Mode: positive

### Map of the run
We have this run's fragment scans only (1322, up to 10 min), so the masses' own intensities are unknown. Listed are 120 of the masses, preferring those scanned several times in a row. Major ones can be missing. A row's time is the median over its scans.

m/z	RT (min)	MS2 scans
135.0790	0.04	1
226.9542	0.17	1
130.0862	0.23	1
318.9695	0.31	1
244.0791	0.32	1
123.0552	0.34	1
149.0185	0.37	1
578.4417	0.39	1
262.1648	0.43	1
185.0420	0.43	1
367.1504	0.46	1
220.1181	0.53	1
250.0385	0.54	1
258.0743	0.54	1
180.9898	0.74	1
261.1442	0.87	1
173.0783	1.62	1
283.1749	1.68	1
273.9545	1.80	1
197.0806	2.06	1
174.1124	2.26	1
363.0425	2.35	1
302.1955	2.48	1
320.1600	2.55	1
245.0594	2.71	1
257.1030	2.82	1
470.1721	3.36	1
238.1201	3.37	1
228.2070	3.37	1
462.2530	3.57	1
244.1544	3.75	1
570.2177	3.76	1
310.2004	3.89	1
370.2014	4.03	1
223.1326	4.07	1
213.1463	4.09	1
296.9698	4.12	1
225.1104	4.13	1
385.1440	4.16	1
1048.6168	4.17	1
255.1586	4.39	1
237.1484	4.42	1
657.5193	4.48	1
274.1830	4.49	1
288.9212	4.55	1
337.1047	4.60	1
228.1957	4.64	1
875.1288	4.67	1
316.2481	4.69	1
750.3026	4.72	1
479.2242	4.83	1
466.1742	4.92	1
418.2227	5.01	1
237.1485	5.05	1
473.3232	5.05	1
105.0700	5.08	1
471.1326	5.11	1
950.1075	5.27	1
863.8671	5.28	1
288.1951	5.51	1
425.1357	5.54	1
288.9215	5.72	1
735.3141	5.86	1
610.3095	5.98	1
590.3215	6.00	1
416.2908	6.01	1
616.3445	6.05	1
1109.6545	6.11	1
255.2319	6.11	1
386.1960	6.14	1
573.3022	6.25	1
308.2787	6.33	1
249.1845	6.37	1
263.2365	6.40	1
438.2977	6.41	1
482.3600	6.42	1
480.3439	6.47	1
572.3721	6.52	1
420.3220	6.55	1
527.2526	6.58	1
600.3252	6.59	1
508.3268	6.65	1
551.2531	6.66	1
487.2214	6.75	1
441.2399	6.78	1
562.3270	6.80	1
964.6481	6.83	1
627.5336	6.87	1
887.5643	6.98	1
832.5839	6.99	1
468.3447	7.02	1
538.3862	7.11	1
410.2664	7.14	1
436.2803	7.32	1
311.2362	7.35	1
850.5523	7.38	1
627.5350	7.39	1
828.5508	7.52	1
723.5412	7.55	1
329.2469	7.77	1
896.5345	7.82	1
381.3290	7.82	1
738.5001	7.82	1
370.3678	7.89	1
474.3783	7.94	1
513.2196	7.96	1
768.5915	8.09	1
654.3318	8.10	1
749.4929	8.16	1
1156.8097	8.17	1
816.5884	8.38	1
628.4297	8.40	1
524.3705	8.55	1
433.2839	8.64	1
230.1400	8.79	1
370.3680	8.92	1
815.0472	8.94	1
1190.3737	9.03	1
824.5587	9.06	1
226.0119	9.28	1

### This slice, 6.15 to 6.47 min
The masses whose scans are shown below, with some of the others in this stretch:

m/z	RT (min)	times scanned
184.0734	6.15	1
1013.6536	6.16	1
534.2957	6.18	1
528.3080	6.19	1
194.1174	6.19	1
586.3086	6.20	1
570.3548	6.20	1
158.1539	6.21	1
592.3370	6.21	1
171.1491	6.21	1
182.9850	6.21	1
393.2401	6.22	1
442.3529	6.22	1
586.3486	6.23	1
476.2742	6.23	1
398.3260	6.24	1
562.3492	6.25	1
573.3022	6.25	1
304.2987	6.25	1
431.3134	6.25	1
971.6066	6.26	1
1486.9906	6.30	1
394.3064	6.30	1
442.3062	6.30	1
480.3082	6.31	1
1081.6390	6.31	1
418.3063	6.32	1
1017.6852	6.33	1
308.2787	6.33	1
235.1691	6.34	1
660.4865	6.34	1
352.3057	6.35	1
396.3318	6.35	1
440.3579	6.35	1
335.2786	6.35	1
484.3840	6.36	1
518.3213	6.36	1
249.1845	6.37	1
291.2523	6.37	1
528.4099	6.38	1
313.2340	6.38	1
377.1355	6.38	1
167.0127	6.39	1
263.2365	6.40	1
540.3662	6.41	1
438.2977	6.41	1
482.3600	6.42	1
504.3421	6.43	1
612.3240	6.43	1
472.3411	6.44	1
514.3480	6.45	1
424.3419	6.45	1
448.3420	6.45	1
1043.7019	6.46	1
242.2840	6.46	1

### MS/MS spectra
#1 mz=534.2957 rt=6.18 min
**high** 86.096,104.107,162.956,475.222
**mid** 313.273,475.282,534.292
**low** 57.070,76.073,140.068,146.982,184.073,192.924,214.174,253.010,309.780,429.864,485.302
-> Tentatively the lipid LPC 16:0 (C24H50NO7P, [M+K]+).
Assigned peaks: 86.096 = C5H12N+; 104.107 = C5H14NO+; 162.956 = C2H5KO4P+; 313.273 = C19H37O3+; 475.222 = C21H41KO7P+ (loss of C3H9N); 534.292 = C24H50KNO7P+ precursor

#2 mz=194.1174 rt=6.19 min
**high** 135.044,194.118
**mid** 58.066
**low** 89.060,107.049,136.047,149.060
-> [M]+ of C11H16NO2; best candidate, uncertain: (4-carboxyphenyl)methyl-trimethylazanium, C[N+](C)(C)Cc1ccc(C(=O)O)cc1.
Assigned peaks: 58.066 = C3H8N+ (loss of C8H8O2); 107.049 = C7H7O+ (loss of C4H9NO); 135.044 = C8H7O2+ (loss of C3H9N); 194.118 = C11H16NO2+ precursor
Ranked candidates for C11H16NO2 [M]+: (4-carboxyphenyl)methyl-trimethylazanium, C[N+](C)(C)Cc1ccc(C(=O)O)cc1, p=0.58; (3-carboxyphenyl)methyl-trimethylazanium, C[N+](C)(C)Cc1cccc(C(=O)O)c1, p=0.06; not listed, p=0.36

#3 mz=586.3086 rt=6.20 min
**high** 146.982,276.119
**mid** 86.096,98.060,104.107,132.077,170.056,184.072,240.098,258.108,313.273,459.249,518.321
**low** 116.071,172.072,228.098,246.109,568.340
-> Small ions: 172.072 C6H10N3O3+, 170.056 C6H8N3O3+, 116.071 C5H10NO2+, 104.107 C5H14NO+, 98.060 C5H8NO+, 86.096 C5H12N+. Possible markers: 104.107 (choline). Formula: undetermined. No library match.

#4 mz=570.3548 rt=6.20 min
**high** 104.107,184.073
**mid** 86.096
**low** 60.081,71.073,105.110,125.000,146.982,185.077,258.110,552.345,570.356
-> LPC 22:5, C30H52NO7P, [M+H]+; lysophosphatidylcholine by its class-specific fragments.
Assigned peaks: 60.081 = C3H10N+; 86.096 = C5H12N+; 104.107 = C5H14NO+; 125.000 = C2H6O4P+; 184.073 = C5H15NO4P+; 570.356 = C30H53NO7P+ precursor

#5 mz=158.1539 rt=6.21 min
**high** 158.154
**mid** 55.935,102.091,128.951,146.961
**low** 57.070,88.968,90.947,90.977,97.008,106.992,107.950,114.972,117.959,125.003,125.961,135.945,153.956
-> C9H20NO+; most likely C9H19NO as [M+H]+. No structure assigned.

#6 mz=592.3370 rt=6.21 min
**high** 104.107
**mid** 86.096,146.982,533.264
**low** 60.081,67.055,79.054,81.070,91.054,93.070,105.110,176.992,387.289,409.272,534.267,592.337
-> Appears at about the same time as scan 4, and the two masses fit one molecule, C30H52NO7P, as [M+H]+ there and [M+Na]+ here. Tentatively the lipid LPC 22:5 (C30H52NO7P, [M+Na]+).
Assigned peaks: 86.096 = C5H12N+; 104.107 = C5H14NO+; 146.982 = C2H5NaO4P+; 533.264 = C27H43NaO7P+ (loss of C3H9N); 592.337 = C30H52NNaO7P+ precursor

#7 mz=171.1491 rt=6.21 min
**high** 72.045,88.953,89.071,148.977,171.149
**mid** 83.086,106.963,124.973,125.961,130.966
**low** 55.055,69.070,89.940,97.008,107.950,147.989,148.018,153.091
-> C9H19N2O+; most likely C9H18N2O as [M+H]+. No structure assigned. Some main peaks are unassigned, so the spectrum may be mixed.

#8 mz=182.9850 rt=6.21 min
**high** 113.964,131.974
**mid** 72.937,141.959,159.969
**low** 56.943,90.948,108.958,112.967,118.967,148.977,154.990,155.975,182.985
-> Likely inorganic or metal-containing ion.

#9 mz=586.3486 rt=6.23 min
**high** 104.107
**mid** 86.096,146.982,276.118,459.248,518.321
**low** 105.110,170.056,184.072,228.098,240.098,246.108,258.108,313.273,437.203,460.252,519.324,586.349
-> Small ions: 104.107 C5H14NO+, 86.096 C5H12N+. Possible markers: 104.107 (choline). Ranked ion formulas (unconfirmed): C32H48N3O7+ 0.48. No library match.

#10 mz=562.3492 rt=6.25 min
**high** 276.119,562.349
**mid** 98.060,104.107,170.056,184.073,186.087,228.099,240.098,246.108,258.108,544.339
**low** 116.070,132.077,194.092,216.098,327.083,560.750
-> Best ion formula, uncertain: C28H53NO8P+. This scan alone may not settle the call.

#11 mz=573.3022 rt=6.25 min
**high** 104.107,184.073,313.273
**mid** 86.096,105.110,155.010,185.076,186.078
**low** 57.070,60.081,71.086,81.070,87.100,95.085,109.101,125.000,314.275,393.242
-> Small ions: 109.101 C8H13+, 104.107 C5H14NO+, 95.085 C7H11+, 86.096 C5H12N+, 81.070 C6H9+, 71.086 C5H11+, 60.081 C3H10N+, 57.070 C4H9+. Possible markers: 104.107 (choline). Formula: undetermined. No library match.

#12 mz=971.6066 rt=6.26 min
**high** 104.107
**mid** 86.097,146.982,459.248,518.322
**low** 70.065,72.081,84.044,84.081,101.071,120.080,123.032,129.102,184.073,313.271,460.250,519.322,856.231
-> Small ions: 104.107 C5H14NO+, 86.097 C5H12N+, 84.081 C5H10N+, 84.044 C4H6NO+. Possible markers: 104.107 (choline). Formula: undetermined. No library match.

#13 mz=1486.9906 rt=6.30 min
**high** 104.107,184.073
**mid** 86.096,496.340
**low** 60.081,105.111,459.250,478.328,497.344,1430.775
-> Small ions: 104.107 C5H14NO+, 86.096 C5H12N+. Possible markers: 104.107 (choline). Formula: undetermined. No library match.

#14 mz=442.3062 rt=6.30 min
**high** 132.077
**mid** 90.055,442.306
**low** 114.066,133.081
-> Best ion formula, uncertain: C26H40N3O3+. Class: Carboxylic acids and derivatives.
Assigned peaks: 90.055 = C3H8NO2+; 132.077 = C4H10N3O2+; 442.306 = C26H40N3O3+ precursor

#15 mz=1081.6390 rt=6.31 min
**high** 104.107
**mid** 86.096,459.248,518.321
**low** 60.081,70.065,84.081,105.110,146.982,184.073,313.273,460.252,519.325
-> Small ions: 104.107 C5H14NO+, 86.096 C5H12N+. Possible markers: 104.107 (choline). Formula: undetermined. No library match.

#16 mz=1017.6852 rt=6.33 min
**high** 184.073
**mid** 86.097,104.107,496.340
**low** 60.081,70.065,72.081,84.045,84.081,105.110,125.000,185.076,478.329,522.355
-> Small ions: 104.107 C5H14NO+, 86.097 C5H12N+. Possible markers: 104.107 (choline). Formula: undetermined. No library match.

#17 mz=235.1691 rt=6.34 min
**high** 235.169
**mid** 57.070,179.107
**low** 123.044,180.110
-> [M+H]+ of C15H22O2, probably 3,5-Ditert-butyl-4-hydroxybenzaldehyde, CC(C)(C)c1cc(C=O)cc(C(C)(C)C)c1O.
Assigned peaks: 57.070 = C4H9+ (loss of C11H14O2); 123.044 = C7H7O2+ (loss of C8H16); 179.107 = C11H15O2+ (loss of C4H8); 235.169 = C15H23O2+ precursor
Ranked candidates for C15H22O2 [M+H]+: 3,5-Ditert-butyl-4-hydroxybenzaldehyde, CC(C)(C)c1cc(C=O)cc(C(C)(C)C)c1O, p=0.77; 3,5-Di-tert-butylsalicylaldehyde, CC(C)(C)c1cc(C=O)c(O)c(C(C)(C)C)c1, p=0.06; not listed, p=0.17

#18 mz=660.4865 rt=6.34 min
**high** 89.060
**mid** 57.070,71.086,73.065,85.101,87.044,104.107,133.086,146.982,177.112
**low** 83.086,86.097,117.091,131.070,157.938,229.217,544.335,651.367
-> [M+NH4]+ of C32H66O12; a weak lead is CCCCCCCCCCOCCOCCOCCOCCOCCOCCOCCOCCOCCOCCOCCO or something close to it. Class: Organooxygen compounds.
Assigned peaks: 57.070 = C4H9+; 71.086 = C5H11+; 73.065 = C4H9O+; 85.101 = C6H13+; 87.044 = C4H7O2+; 89.060 = C4H9O2+; 117.091 = C6H13O2+; 131.070 = C6H11O3+; 133.086 = C6H13O3+; 177.112 = C8H17O4+

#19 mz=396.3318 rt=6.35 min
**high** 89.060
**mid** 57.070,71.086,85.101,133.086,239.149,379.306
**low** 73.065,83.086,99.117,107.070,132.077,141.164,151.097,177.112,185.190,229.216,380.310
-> [M+NH4]+ of C20H42O6; a weak lead is 2-[2-[2-[2-(2-decoxyethoxy)ethoxy]ethoxy]ethoxy]ethanol, CCCCCCCCCCOCCOCCOCCOCCOCCO or something close to it. Class: Organooxygen compounds.
Assigned peaks: 57.070 = C4H9+; 71.086 = C5H11+; 73.065 = C4H9O+; 85.101 = C6H13+; 89.060 = C4H9O2+; 133.086 = C6H13O3+; 177.112 = C8H17O4+; 239.149 = C10H23O6+ (loss of C10H23N); 379.306 = C20H43O6+ (loss of NH3)

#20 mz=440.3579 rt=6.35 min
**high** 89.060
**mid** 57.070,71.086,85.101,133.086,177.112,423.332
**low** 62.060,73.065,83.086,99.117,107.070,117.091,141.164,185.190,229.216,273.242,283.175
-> [M+NH4]+ of C22H46O7; a weak lead is CCCCCCCCCCOCCOCCOCCOCCOCCOCCO or something close to it. Class: Organooxygen compounds.
Assigned peaks: 57.070 = C4H9+; 71.086 = C5H11+; 73.065 = C4H9O+; 85.101 = C6H13+; 89.060 = C4H9O2+; 133.086 = C6H13O3+; 177.112 = C8H17O4+; 229.216 = C14H29O2+; 283.175 = C12H27O7+ (loss of C10H23N); 423.332 = C22H47O7+ (loss of NH3)

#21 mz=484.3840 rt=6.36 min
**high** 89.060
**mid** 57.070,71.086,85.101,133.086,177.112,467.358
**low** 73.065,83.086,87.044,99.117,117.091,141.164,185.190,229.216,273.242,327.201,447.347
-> [M+NH4]+ of C24H50O8; a weak lead is CCCCCCCCCCOCCOCCOCCOCCOCCOCCOCCO or something close to it. Class: Organooxygen compounds.
Assigned peaks: 57.070 = C4H9+; 71.086 = C5H11+; 73.065 = C4H9O+; 85.101 = C6H13+; 89.060 = C4H9O2+; 117.091 = C6H13O2+; 133.086 = C6H13O3+; 177.112 = C8H17O4+; 229.216 = C14H29O2+; 327.201 = C14H31O8+ (loss of C10H23N); 467.358 = C24H51O8+ (loss of NH3)

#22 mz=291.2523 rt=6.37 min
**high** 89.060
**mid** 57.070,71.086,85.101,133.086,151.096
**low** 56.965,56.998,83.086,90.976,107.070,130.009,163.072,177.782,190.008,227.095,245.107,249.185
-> [M+H]+ of C16H34O4; probably 2-[2-(2-decoxyethoxy)ethoxy]ethanol, CCCCCCCCCCOCCOCCOCCO or a near isomer. Class: Organooxygen compounds.
Assigned peaks: 57.070 = C4H9+; 71.086 = C5H11+; 85.101 = C6H13+; 151.096 = C6H15O4+ (loss of C10H20)

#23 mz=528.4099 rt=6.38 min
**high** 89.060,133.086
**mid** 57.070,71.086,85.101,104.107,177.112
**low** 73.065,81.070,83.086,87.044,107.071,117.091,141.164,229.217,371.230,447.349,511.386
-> [M+NH4]+ of C26H54O9; probably CCCCCCCCCCOCCOCCOCCOCCOCCOCCOCCOCCO or a near isomer. Class: Organooxygen compounds.
Assigned peaks: 57.070 = C4H9+; 71.086 = C5H11+; 73.065 = C4H9O+; 85.101 = C6H13+; 89.060 = C4H9O2+; 117.091 = C6H13O2+; 133.086 = C6H13O3+; 177.112 = C8H17O4+; 229.217 = C14H29O2+

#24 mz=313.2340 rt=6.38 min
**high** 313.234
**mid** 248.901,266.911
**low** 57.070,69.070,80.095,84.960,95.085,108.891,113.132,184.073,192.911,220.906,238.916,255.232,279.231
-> Elutes with scan 22, and the two masses fit one molecule, C16H34O4, as [M+H]+ there and [M+Na]+ here. That would make the ion C16H34NaO4+.

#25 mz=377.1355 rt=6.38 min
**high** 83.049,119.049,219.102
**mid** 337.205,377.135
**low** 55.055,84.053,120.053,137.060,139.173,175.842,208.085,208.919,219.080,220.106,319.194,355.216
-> Best ion formula, uncertain: C21H22NaO5+. Class: Benzene and substituted derivatives.
Assigned peaks: 83.049 = C5H7O+; 119.049 = C8H7O+; 219.102 = C13H15O3+ (loss of C8H7NaO2); 377.135 = C21H22NaO5+ precursor

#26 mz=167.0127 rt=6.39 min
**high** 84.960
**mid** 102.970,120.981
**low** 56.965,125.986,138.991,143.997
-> Likely inorganic or metal-containing ion.

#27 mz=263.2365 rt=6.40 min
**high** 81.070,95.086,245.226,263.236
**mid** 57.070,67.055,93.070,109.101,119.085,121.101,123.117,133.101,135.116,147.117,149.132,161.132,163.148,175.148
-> Composition C18H31O+; not identified further. Class: Fatty Acyls.
Assigned peaks: 57.070 = C4H9+; 67.055 = C5H7+ (loss of C13H24O); 81.070 = C6H9+ (loss of C12H22O); 93.070 = C7H9+ (loss of C11H22O); 95.086 = C7H11+ (loss of C11H20O); 109.101 = C8H13+ (loss of C10H18O); 119.085 = C9H11+ (loss of C9H20O); 121.101 = C9H13+ (loss of C9H18O); 123.117 = C9H15+ (loss of C9H16O); 133.101 = C10H13+ (loss of C8H18O); 135.116 = C10H15+ (loss of C8H16O); 147.117 = C11H15+ (loss of C7H16O); 149.132 = C11H17+ (loss of C7H14O); 161.132 = C12H17+ (loss of C6H14O); 163.148 = C12H19+ (loss of C6H12O); 175.148 = C13H19+ (loss of C5H12O); 245.226 = C18H29+ (loss of H2O); 263.236 = C18H31O+ precursor

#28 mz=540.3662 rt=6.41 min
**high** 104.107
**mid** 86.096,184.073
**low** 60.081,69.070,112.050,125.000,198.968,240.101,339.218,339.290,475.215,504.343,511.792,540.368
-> Tentatively the lipid LPC 18:0;O (C26H54NO8P, [M+H]+).
Assigned peaks: 86.096 = C5H12N+; 104.107 = C5H14NO+; 184.073 = C5H15NO4P+; 540.368 = C26H55NO8P+ precursor

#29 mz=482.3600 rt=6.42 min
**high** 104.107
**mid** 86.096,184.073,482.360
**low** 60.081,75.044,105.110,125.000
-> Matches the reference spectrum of LPC O-16:0: C24H52NO6P, ion [M+H]+. Branching and the place of the chain on the backbone are not determined. Class: ether lysophosphatidylcholine.
Assigned peaks: 60.081 = C3H10N+; 75.044 = C3H7O2+; 86.096 = C5H12N+; 104.107 = C5H14NO+; 125.000 = C2H6O4P+; 184.073 = C5H15NO4P+; 482.360 = C24H53NO6P+ precursor

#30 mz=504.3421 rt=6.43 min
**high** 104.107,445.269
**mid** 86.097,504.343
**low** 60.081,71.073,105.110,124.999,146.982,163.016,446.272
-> Appears at about the same time as scan 29, and the two masses fit one molecule, C24H52NO6P, as [M+H]+ there and [M+Na]+ here. Tentatively the lipid LPC O-16:0 (C24H52NO6P, [M+Na]+).
Assigned peaks: 86.097 = C5H12N+; 104.107 = C5H14NO+; 146.982 = C2H5NaO4P+; 445.269 = C21H43NaO6P+ (loss of C3H9N); 504.343 = C24H52NNaO6P+ precursor

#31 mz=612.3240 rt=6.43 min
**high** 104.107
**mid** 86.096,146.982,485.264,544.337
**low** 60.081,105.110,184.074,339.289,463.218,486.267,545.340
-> Small ions: 104.107 C5H14NO+, 86.096 C5H12N+. Possible markers: 104.107 (choline). Formula: undetermined. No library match.

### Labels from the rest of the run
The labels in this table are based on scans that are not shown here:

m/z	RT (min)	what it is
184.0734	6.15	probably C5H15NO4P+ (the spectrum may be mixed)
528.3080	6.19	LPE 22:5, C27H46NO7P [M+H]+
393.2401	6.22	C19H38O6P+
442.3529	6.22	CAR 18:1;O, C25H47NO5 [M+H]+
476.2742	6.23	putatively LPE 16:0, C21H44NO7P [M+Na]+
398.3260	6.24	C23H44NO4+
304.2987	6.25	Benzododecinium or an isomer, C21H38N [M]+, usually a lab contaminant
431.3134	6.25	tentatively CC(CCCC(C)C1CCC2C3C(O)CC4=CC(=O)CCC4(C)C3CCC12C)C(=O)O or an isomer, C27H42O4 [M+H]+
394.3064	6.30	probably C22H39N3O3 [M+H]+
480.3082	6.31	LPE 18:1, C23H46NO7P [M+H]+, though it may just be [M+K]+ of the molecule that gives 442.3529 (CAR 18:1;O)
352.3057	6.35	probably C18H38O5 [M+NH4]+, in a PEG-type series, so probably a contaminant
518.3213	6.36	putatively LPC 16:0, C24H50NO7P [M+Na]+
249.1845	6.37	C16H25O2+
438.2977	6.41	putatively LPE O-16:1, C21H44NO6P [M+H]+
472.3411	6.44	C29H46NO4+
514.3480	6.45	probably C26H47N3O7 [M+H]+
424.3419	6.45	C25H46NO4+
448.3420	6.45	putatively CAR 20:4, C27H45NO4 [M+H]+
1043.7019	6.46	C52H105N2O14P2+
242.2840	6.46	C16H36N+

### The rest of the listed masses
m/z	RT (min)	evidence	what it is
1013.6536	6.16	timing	probably [2M+Na]+ of the molecule that gives 534.2957 (tentatively LPC 16:0)
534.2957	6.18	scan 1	tentatively LPC 16:0, C24H50NO7P [M+K]+
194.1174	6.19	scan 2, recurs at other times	tentatively (4-carboxyphenyl)methyl-trimethylazanium, C11H16NO2 [M]+, usually a lab contaminant (perhaps background, or a peak's tail)
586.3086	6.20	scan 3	no label
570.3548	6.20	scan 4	LPC 22:5, C30H52NO7P [M+H]+
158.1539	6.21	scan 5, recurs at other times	probably C9H19NO [M+H]+ (perhaps background, or a peak's tail)
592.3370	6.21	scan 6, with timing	probably [M+Na]+ of the molecule that gives 570.3548 (LPC 22:5)
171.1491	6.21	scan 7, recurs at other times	probably C9H18N2O [M+H]+ (the spectrum may be mixed) (perhaps background, or a peak's tail)
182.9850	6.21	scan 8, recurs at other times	probably an inorganic or metal-containing ion (perhaps background, or a peak's tail)
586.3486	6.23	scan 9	no label
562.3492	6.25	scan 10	tentatively C28H53NO8P+
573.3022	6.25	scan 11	no label
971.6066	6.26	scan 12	no label
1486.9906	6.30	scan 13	no label
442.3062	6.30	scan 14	tentatively C26H40N3O3+
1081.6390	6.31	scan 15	no label
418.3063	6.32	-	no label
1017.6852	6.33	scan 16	no label
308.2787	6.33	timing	probably [M+NH4]+ of the molecule that gives 291.2523 (likely 2-[2-(2-decoxyethoxy)ethoxy]ethanol or an isomer), usually a lab contaminant
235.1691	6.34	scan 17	likely 3,5-Ditert-butyl-4-hydroxybenzaldehyde, C15H22O2 [M+H]+, usually a lab contaminant
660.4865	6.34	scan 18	tentatively CCCCCCCCCCOCCOCCOCCOCCOCCOCCOCCOCCOCCOCCOCCO or an isomer, C32H66O12 [M+NH4]+, usually a lab contaminant
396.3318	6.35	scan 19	tentatively 2-[2-[2-[2-(2-decoxyethoxy)ethoxy]ethoxy]ethoxy]ethanol or an isomer, C20H42O6 [M+NH4]+, usually a lab contaminant
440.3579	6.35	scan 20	tentatively CCCCCCCCCCOCCOCCOCCOCCOCCOCCO or an isomer, C22H46O7 [M+NH4]+, usually a lab contaminant
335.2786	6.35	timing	probably [M+H]+ of the molecule that gives 352.3057 (C18H38O5), in a PEG-type series, so probably a contaminant
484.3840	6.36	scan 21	tentatively CCCCCCCCCCOCCOCCOCCOCCOCCOCCOCCO or an isomer, C24H50O8 [M+NH4]+, usually a lab contaminant
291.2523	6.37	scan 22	likely 2-[2-(2-decoxyethoxy)ethoxy]ethanol or an isomer, C16H34O4 [M+H]+, usually a lab contaminant
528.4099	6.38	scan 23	likely CCCCCCCCCCOCCOCCOCCOCCOCCOCCOCCOCCO or an isomer, C26H54O9 [M+NH4]+, usually a lab contaminant
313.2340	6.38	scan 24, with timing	probably [M+Na]+ of the molecule that gives 291.2523 (likely 2-[2-(2-decoxyethoxy)ethoxy]ethanol or an isomer), usually a lab contaminant
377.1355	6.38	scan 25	tentatively C21H22NaO5+
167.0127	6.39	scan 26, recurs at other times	probably an inorganic or metal-containing ion (perhaps background, or a peak's tail)
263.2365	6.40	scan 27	C18H31O+
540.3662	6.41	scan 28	tentatively LPC 18:0;O, C26H54NO8P [M+H]+
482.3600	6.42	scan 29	putatively LPC O-16:0, C24H52NO6P [M+H]+
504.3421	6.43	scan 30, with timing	probably [M+Na]+ of the molecule that gives 482.3600 (putatively LPC O-16:0)
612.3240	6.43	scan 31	no label

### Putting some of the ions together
- At 6.18 min, 2 masses probably come from one molecule, tentatively LPC 16:0 (C24H50NO7P): 534.2957 [M+K]+ and 1013.6536 [2M+Na]+.
- At 6.20 min, 2 masses probably come from one molecule, LPC 22:5 (C30H52NO7P): 570.3548 [M+H]+ and 592.3370 [M+Na]+.
- At 6.35 min, 2 masses probably come from one molecule, C18H38O5, in a PEG-type series, so probably a contaminant: 352.3057 [M+NH4]+ and 335.2786 [M+H]+.
- At 6.37 min, 3 masses probably come from one molecule, likely 2-[2-(2-decoxyethoxy)ethoxy]ethanol or an isomer (C16H34O4), usually a lab contaminant: 291.2523 [M+H]+, 313.2340 [M+Na]+ and 308.2787 [M+NH4]+.
- At 6.42 min, 2 masses probably come from one molecule, putatively LPC O-16:0 (C24H52NO6P): 482.3600 [M+H]+ and 504.3421 [M+Na]+.